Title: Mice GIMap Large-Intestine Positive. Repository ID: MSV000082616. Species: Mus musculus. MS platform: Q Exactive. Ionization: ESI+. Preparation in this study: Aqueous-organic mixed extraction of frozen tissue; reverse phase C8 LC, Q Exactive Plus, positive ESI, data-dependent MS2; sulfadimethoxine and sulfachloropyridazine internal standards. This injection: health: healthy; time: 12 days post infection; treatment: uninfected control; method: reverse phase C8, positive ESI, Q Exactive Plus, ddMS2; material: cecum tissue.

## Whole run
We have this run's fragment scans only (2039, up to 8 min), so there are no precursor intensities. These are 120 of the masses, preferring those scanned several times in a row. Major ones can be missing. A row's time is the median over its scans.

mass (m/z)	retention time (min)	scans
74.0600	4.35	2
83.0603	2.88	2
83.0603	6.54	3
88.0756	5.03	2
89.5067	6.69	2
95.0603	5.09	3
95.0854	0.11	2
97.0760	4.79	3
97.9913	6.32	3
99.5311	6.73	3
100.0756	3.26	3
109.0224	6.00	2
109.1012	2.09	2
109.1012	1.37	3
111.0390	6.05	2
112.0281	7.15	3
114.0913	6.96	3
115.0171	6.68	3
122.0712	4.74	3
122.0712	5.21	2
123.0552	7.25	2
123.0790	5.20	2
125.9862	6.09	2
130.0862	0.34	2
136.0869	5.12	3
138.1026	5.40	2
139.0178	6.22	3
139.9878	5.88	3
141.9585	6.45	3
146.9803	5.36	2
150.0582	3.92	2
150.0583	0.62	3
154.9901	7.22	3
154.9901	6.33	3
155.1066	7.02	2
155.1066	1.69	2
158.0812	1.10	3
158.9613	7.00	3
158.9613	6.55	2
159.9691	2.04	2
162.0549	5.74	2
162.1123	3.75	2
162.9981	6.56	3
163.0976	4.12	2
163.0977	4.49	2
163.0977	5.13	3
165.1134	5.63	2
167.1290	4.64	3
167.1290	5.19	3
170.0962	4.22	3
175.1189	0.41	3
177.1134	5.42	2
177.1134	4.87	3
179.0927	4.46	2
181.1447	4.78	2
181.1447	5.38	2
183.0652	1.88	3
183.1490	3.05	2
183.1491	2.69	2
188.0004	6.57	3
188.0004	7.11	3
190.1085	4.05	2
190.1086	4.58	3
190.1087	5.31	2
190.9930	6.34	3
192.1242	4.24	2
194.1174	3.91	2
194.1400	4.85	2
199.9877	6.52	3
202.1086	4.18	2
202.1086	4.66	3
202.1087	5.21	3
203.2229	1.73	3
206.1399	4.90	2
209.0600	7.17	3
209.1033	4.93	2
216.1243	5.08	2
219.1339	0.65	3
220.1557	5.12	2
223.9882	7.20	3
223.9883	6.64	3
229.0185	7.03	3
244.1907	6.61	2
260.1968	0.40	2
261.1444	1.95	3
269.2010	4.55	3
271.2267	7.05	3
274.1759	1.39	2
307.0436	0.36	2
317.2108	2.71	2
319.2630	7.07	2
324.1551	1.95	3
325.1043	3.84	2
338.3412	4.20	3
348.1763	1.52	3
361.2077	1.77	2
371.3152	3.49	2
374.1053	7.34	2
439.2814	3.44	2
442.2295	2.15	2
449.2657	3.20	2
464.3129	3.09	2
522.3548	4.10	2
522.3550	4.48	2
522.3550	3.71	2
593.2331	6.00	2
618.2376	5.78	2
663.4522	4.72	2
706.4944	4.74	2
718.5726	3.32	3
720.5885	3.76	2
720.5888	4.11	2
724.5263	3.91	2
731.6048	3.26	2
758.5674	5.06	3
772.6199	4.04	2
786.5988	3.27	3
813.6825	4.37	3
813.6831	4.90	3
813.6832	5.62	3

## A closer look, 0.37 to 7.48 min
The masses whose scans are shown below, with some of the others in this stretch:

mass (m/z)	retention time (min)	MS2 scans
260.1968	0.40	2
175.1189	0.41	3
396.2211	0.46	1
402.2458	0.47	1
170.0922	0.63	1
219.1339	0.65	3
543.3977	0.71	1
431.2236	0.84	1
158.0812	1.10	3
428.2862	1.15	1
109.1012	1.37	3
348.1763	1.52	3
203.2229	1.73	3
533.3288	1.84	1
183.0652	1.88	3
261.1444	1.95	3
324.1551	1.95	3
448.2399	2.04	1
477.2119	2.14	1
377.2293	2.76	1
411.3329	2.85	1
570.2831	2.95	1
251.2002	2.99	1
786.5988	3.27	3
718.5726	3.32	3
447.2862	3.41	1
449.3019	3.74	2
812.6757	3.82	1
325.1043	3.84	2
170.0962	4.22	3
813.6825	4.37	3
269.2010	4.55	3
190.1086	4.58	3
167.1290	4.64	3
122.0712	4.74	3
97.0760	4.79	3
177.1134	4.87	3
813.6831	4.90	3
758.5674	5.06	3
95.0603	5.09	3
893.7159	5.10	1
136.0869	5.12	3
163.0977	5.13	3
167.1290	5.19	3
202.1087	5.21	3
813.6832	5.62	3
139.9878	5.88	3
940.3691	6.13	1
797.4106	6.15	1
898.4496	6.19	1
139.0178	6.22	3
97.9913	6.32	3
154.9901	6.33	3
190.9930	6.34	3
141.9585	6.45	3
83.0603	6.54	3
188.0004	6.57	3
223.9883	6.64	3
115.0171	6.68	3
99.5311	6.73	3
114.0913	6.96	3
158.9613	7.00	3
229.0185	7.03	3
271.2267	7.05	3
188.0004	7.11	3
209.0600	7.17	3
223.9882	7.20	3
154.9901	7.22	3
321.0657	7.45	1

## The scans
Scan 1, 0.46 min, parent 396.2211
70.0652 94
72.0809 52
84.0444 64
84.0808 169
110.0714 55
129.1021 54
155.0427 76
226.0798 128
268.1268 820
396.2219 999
C16H31N5NaO5+; most likely C16H31N5O5 as [M+Na]+. No structure assigned. Confidence 0.93. Class: Polypeptides. This ion alone may not settle the call.
Fragment ions: m/z 396.2219 C16H31N5NaO5+ precursor; m/z 268.1268 C10H19N3NaO4+; m/z 226.0798 C7H13N3NaO4+; m/z 155.0427 C4H8N2NaO3+; m/z 129.1021 C6H13N2O+; m/z 110.0714 C5H8N3+; m/z 84.0808 C5H10N+; m/z 84.0444 C4H6NO+; m/z 72.0809 C4H10N+; m/z 70.0652 C4H8N+

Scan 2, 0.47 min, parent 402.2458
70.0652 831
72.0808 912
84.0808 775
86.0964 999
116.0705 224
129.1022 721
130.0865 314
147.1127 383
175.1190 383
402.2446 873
Tentatively asparagylisoleucylarginine, CCC(C)C(NC(=O)C(N)CC(N)=O)C(=O)NC(CCCN=C(N)N)C(=O)O or a related isomer (C16H31N7O5, [M+H]+). Confidence 0.52. Class: Polypeptides.
Fragment ions: m/z 402.2446 C16H32N7O5+ precursor; m/z 175.1190 C6H15N4O2+; m/z 147.1127 C6H15N2O2+; m/z 130.0865 C6H12NO2+; m/z 129.1022 C6H13N2O+; m/z 116.0705 C5H10NO2+; m/z 86.0964 C5H12N+; m/z 84.0808 C5H10N+; m/z 72.0808 C4H10N+; m/z 70.0652 C4H8N+

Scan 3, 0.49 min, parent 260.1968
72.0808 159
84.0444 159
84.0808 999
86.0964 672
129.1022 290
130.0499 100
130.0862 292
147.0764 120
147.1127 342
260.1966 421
C12H26N3O3+; most likely C12H25N3O3 as [M+H]+. No structure assigned. Confidence 0.98. Class: Carboxylic acids and derivatives.
Fragment ions: m/z 260.1966 C12H26N3O3+ precursor; m/z 147.1127 C6H15N2O2+; m/z 147.0764 C5H11N2O3+; m/z 130.0862 C6H12NO2+; m/z 130.0499 C5H8NO3+; m/z 129.1022 C6H13N2O+; m/z 86.0964 C5H12N+; m/z 84.0808 C5H10N+; m/z 84.0444 C4H6NO+; m/z 72.0808 C4H10N+
Chance of each structure for C12H25N3O3 [M+H]+: leucyllysine, CC(C)CC(N)C(=O)NC(CCCCN)C(=O)O 0.13; isoleucyl-lysine, CCC(C)C(N)C(=O)NC(CCCCN)C(=O)O 0.04; other 0.83

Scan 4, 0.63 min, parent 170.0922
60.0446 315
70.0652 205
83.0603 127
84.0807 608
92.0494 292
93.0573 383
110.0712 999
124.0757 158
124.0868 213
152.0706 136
Precursor loses CH2O2 to 124.0868, C2H4O2 to 110.0712. Ranked ion formulas (unconfirmed): C7H12N3O2+ 0.84. The first would be C7H11N3O2 as [M+H]+. If C7H12N3O2+: fragment formulas: 124.0868 C6H10N3+, 110.0712 C5H8N3+, 92.0494 C6H6N+, 84.0807 C5H10N+, 83.0603 C4H7N2+, 70.0652 C4H8N+, 60.0446 C2H6NO+. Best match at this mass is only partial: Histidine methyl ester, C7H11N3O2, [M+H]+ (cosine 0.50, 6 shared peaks).

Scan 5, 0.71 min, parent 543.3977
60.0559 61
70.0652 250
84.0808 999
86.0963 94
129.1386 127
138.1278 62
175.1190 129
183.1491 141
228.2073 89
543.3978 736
The ion is C25H51N8O5+. Confidence 0.93.
Fragment ions: m/z 543.3978 C25H51N8O5+ precursor; m/z 228.2073 C12H26N3O+; m/z 183.1491 C10H19N2O+; m/z 175.1190 C6H15N4O2+; m/z 138.1278 C9H16N+; m/z 129.1386 C7H17N2+; m/z 86.0963 C5H12N+; m/z 84.0808 C5H10N+; m/z 70.0652 C4H8N+

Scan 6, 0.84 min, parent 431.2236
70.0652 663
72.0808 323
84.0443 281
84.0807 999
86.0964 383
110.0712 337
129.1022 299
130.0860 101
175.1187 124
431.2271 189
By mass alone: 130.0860 C6H12NO2+, 129.1022 C6H13N2O+, 110.0712 C5H8N3+, 86.0964 C5H12N+, 84.0807 C5H10N+, 84.0443 C4H6NO+, 72.0808 C4H10N+, 70.0652 C4H8N+. Commonly read as 110.0712 (histidine immonium), 86.0964 (leucine or isoleucine immonium), 84.0807 (lysine or pipecolate immonium), though other structures fit.

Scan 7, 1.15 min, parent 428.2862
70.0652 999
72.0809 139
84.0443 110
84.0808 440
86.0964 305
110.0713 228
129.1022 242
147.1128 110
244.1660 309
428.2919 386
C20H38N5O5+; most likely C20H37N5O5 as [M+H]+. No structure assigned. Confidence 0.96.
Fragment ions: m/z 244.1660 C11H22N3O3+; m/z 147.1128 C6H15N2O2+; m/z 129.1022 C6H13N2O+; m/z 110.0713 C5H8N3+; m/z 86.0964 C5H12N+; m/z 84.0808 C5H10N+; m/z 84.0443 C4H6NO+; m/z 72.0809 C4H10N+; m/z 70.0652 C4H8N+

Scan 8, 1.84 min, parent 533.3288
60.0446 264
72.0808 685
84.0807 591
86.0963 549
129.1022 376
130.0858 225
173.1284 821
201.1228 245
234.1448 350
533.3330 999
By mass alone: 173.1284 C8H17N2O2+, 130.0858 C6H12NO2+, 129.1022 C6H13N2O+, 86.0963 C5H12N+, 84.0807 C5H10N+, 72.0808 C4H10N+, 60.0446 C2H6NO+. Commonly read as 86.0963 (leucine or isoleucine immonium), 84.0807 (lysine or pipecolate immonium), though other structures fit. Ranked ion formulas (unconfirmed): C23H45N6O8+ 0.39.

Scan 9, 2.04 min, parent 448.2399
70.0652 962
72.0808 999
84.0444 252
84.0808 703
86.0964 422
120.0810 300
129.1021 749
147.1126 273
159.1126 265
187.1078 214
Ion formula probably C18H34N5O8+. Confidence 0.55.
Fragment ions: m/z 187.1078 C8H15N2O3+; m/z 159.1126 C7H15N2O2+; m/z 147.1126 C6H15N2O2+; m/z 129.1021 C6H13N2O+; m/z 120.0810 C8H10N+; m/z 86.0964 C5H12N+; m/z 84.0808 C5H10N+; m/z 84.0444 C4H6NO+; m/z 72.0808 C4H10N+; m/z 70.0652 C4H8N+

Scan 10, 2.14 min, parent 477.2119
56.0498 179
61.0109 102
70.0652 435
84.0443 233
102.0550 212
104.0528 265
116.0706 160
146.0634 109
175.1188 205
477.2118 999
C18H33N6O7S+; most likely C18H32N6O7S as [M+H]+. No structure assigned. Confidence 0.98. Class: Polypeptides.
Fragment ions: m/z 477.2118 C18H33N6O7S+ precursor; m/z 175.1188 C6H15N4O2+; m/z 146.0634 C6H12NOS+; m/z 116.0706 C5H10NO2+; m/z 104.0528 C4H10NS+; m/z 102.0550 C4H8NO2+; m/z 84.0443 C4H6NO+; m/z 70.0652 C4H8N+; m/z 61.0109 C2H5S+; m/z 56.0498 C3H6N+
Chance of each structure for C18H32N6O7S [M+H]+: CSCCC(NC(C)=O)C(=O)NC(CCC(=O)O)C(=O)NC(CCCNC(=N)N)C(=O)O (in silico) 0.11; other 0.89

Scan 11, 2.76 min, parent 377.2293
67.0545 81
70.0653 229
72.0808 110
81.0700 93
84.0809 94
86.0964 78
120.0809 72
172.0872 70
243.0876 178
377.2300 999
Ranked ion formulas (unconfirmed): C18H29N6O3+ 0.87. The first would be C18H28N6O3 as [M+H]+. If C18H29N6O3+: fragment formulas: 172.0872 C10H10N3+, 120.0809 C8H10N+, 86.0964 C5H12N+, 84.0809 C5H10N+, 81.0700 C6H9+, 72.0808 C4H10N+, 70.0653 C4H8N+, 67.0545 C5H7+.

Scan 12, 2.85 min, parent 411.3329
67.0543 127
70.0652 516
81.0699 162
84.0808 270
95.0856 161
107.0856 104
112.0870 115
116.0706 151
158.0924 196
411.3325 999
Tentatively the lipid FA 16:1 amide of arginine (C22H42N4O3, [M+H]+). Confidence 0.73.
Fragment ions: m/z 411.3325 C22H43N4O3+ precursor; m/z 158.0924 C6H12N3O2+; m/z 116.0706 C5H10NO2+; m/z 112.0870 C5H10N3+; m/z 107.0856 C8H11+; m/z 95.0856 C7H11+; m/z 84.0808 C5H10N+; m/z 81.0699 C6H9+; m/z 70.0652 C4H8N+; m/z 67.0543 C5H7+

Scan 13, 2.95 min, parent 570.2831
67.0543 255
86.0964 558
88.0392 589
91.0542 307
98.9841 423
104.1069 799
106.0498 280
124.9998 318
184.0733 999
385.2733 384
Tentatively the lipid LPS 22:6 (C28H44NO9P, [M+H]+). Confidence 0.63.
Fragment ions: m/z 385.2733 C25H37O3+; m/z 184.0733 C5H15NO4P+; m/z 124.9998 C2H6O4P+; m/z 106.0498 C3H8NO3+; m/z 104.1069 C5H14NO+; m/z 98.9841 H4O4P+; m/z 91.0542 C7H7+; m/z 88.0392 C3H6NO2+; m/z 86.0964 C5H12N+; m/z 67.0543 C5H7+

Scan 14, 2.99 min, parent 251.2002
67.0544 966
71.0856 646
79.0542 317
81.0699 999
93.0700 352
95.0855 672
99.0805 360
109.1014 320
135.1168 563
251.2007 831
By mass alone: 135.1168 C10H15+, 109.1014 C8H13+, 99.0805 C6H11O+, 95.0855 C7H11+, 93.0700 C7H9+, 81.0699 C6H9+, 79.0542 C6H7+, 71.0856 C5H11+, 67.0544 C5H7+.

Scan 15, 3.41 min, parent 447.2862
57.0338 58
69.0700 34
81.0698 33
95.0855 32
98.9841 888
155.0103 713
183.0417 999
Ion formula probably C23H44O6P+. This ion alone may not settle the call. Confidence 0.76.
Fragment ions: m/z 183.0417 C5H12O5P+; m/z 155.0103 C3H8O5P+; m/z 98.9841 H4O4P+; m/z 57.0338 C3H5O+

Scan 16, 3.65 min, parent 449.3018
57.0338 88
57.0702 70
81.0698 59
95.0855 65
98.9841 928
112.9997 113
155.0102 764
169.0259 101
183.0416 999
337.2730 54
Ion formula probably C23H46O6P+. Confidence 0.74.
Fragment ions: m/z 337.2730 C21H37O3+; m/z 183.0416 C5H12O5P+; m/z 169.0259 C4H10O5P+; m/z 155.0102 C3H8O5P+; m/z 112.9997 CH6O4P+; m/z 98.9841 H4O4P+; m/z 95.0855 C7H11+; m/z 81.0698 C6H9+; m/z 57.0702 C4H9+; m/z 57.0338 C3H5O+

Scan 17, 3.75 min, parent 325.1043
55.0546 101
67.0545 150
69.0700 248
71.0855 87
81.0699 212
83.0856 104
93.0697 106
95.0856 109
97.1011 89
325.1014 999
By mass alone: 97.1011 C7H13+, 95.0856 C7H11+, 93.0697 C7H9+, 83.0856 C6H11+, 81.0699 C6H9+, 71.0855 C5H11+, 69.0700 C5H9+, 67.0545 C5H7+, 55.0546 C4H7+.

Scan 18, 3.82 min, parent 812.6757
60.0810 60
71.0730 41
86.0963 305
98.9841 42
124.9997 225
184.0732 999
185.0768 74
By mass alone: 86.0963 C5H12N+, 60.0810 C3H10N+.

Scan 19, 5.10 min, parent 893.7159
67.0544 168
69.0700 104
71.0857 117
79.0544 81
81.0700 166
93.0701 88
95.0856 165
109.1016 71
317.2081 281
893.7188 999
C55H98NaO7+; most likely C55H98O7 as [M+Na]+. No structure assigned. Confidence 0.73.
Fragment ions: m/z 893.7188 C55H98NaO7+ precursor; m/z 317.2081 C18H30NaO3+; m/z 109.1016 C8H13+; m/z 95.0856 C7H11+; m/z 93.0701 C7H9+; m/z 81.0700 C6H9+; m/z 79.0544 C6H7+; m/z 71.0857 C5H11+; m/z 69.0700 C5H9+; m/z 67.0544 C5H7+

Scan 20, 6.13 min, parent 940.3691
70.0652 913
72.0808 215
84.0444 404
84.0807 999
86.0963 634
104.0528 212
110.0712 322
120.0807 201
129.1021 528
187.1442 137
By mass alone: 129.1021 C6H13N2O+, 120.0807 C8H10N+, 110.0712 C5H8N3+, 86.0963 C5H12N+, 84.0807 C5H10N+, 84.0444 C4H6NO+, 72.0808 C4H10N+, 70.0652 C4H8N+. Commonly read as 120.0807 (phenylalanine immonium), 110.0712 (histidine immonium), 86.0963 (leucine or isoleucine immonium), though other structures fit.

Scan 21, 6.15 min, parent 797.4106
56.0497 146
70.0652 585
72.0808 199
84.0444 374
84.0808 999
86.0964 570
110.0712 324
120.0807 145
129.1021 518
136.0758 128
By mass alone: 136.0758 C8H10NO+, 129.1021 C6H13N2O+, 120.0807 C8H10N+, 110.0712 C5H8N3+, 86.0964 C5H12N+, 84.0808 C5H10N+, 84.0444 C4H6NO+, 72.0808 C4H10N+, 70.0652 C4H8N+, 56.0497 C3H6N+. Commonly read as 110.0712 (histidine immonium), 86.0964 (leucine or isoleucine immonium), 84.0808 (lysine or pipecolate immonium), though other structures fit.

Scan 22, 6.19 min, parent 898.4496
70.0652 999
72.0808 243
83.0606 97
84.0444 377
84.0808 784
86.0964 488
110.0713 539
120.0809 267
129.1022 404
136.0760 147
By mass alone: 136.0760 C8H10NO+, 129.1022 C6H13N2O+, 120.0809 C8H10N+, 110.0713 C5H8N3+, 86.0964 C5H12N+, 84.0808 C5H10N+, 84.0444 C4H6NO+, 83.0606 C4H7N2+, 72.0808 C4H10N+, 70.0652 C4H8N+. Commonly read as 120.0809 (phenylalanine immonium), 110.0713 (histidine immonium), 86.0964 (leucine or isoleucine immonium), though other structures fit.

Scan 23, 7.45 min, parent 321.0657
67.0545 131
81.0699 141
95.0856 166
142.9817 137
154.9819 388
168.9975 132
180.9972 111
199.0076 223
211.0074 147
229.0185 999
By mass alone: 95.0856 C7H11+, 81.0699 C6H9+, 67.0545 C5H7+.

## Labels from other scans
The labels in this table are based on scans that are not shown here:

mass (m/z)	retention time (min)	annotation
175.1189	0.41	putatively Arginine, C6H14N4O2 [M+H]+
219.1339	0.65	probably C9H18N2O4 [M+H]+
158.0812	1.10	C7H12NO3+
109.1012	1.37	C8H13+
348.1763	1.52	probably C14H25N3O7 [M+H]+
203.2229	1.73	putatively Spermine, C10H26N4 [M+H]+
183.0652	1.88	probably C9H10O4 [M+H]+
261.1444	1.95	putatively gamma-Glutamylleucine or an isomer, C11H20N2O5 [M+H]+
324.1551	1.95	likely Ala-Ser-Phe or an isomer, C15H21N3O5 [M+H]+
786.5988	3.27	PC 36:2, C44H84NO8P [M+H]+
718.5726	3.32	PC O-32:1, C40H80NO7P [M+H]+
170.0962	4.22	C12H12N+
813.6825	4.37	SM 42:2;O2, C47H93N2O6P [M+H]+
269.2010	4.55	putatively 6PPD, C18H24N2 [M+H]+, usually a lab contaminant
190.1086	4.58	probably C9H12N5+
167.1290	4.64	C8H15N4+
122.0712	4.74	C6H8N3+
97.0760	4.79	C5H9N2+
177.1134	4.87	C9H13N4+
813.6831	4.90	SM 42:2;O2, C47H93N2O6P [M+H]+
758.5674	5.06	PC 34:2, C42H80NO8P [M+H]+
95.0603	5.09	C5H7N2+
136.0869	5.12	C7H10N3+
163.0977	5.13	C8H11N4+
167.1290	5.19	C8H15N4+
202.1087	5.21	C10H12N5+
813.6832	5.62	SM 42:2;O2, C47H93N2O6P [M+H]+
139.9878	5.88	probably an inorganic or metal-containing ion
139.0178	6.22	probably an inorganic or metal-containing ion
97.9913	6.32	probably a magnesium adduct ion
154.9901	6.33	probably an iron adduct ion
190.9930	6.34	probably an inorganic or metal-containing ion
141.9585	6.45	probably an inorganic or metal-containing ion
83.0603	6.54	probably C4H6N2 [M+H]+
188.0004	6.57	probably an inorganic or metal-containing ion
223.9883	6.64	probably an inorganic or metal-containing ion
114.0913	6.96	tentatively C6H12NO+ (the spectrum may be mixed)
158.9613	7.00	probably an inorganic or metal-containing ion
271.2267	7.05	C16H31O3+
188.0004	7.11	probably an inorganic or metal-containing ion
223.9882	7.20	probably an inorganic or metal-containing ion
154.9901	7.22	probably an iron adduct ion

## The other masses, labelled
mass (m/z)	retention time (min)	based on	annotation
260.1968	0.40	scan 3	probably C12H25N3O3 [M+H]+
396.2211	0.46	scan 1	probably C16H31N5O5 [M+Na]+
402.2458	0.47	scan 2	tentatively asparagylisoleucylarginine or an isomer, C16H31N7O5 [M+H]+
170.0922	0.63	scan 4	no label
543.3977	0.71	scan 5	C25H51N8O5+
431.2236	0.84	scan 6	no label
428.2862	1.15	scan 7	probably C20H37N5O5 [M+H]+
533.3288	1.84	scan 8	no label
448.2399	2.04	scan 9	tentatively C18H34N5O8+
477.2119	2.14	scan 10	probably C18H32N6O7S [M+H]+
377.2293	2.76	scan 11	no label
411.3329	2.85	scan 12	tentatively FA 16:1 amide of arginine, C22H42N4O3 [M+H]+
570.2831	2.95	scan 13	tentatively LPS 22:6, C28H44NO9P [M+H]+
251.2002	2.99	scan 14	no label
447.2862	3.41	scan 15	tentatively C23H44O6P+
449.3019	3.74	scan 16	tentatively C23H46O6P+
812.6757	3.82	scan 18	no label
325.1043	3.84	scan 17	no label
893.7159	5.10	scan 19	probably C55H98O7 [M+Na]+
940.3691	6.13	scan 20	no label
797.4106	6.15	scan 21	no label
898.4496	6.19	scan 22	no label
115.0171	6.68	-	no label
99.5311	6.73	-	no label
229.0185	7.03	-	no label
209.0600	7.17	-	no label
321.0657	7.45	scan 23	no label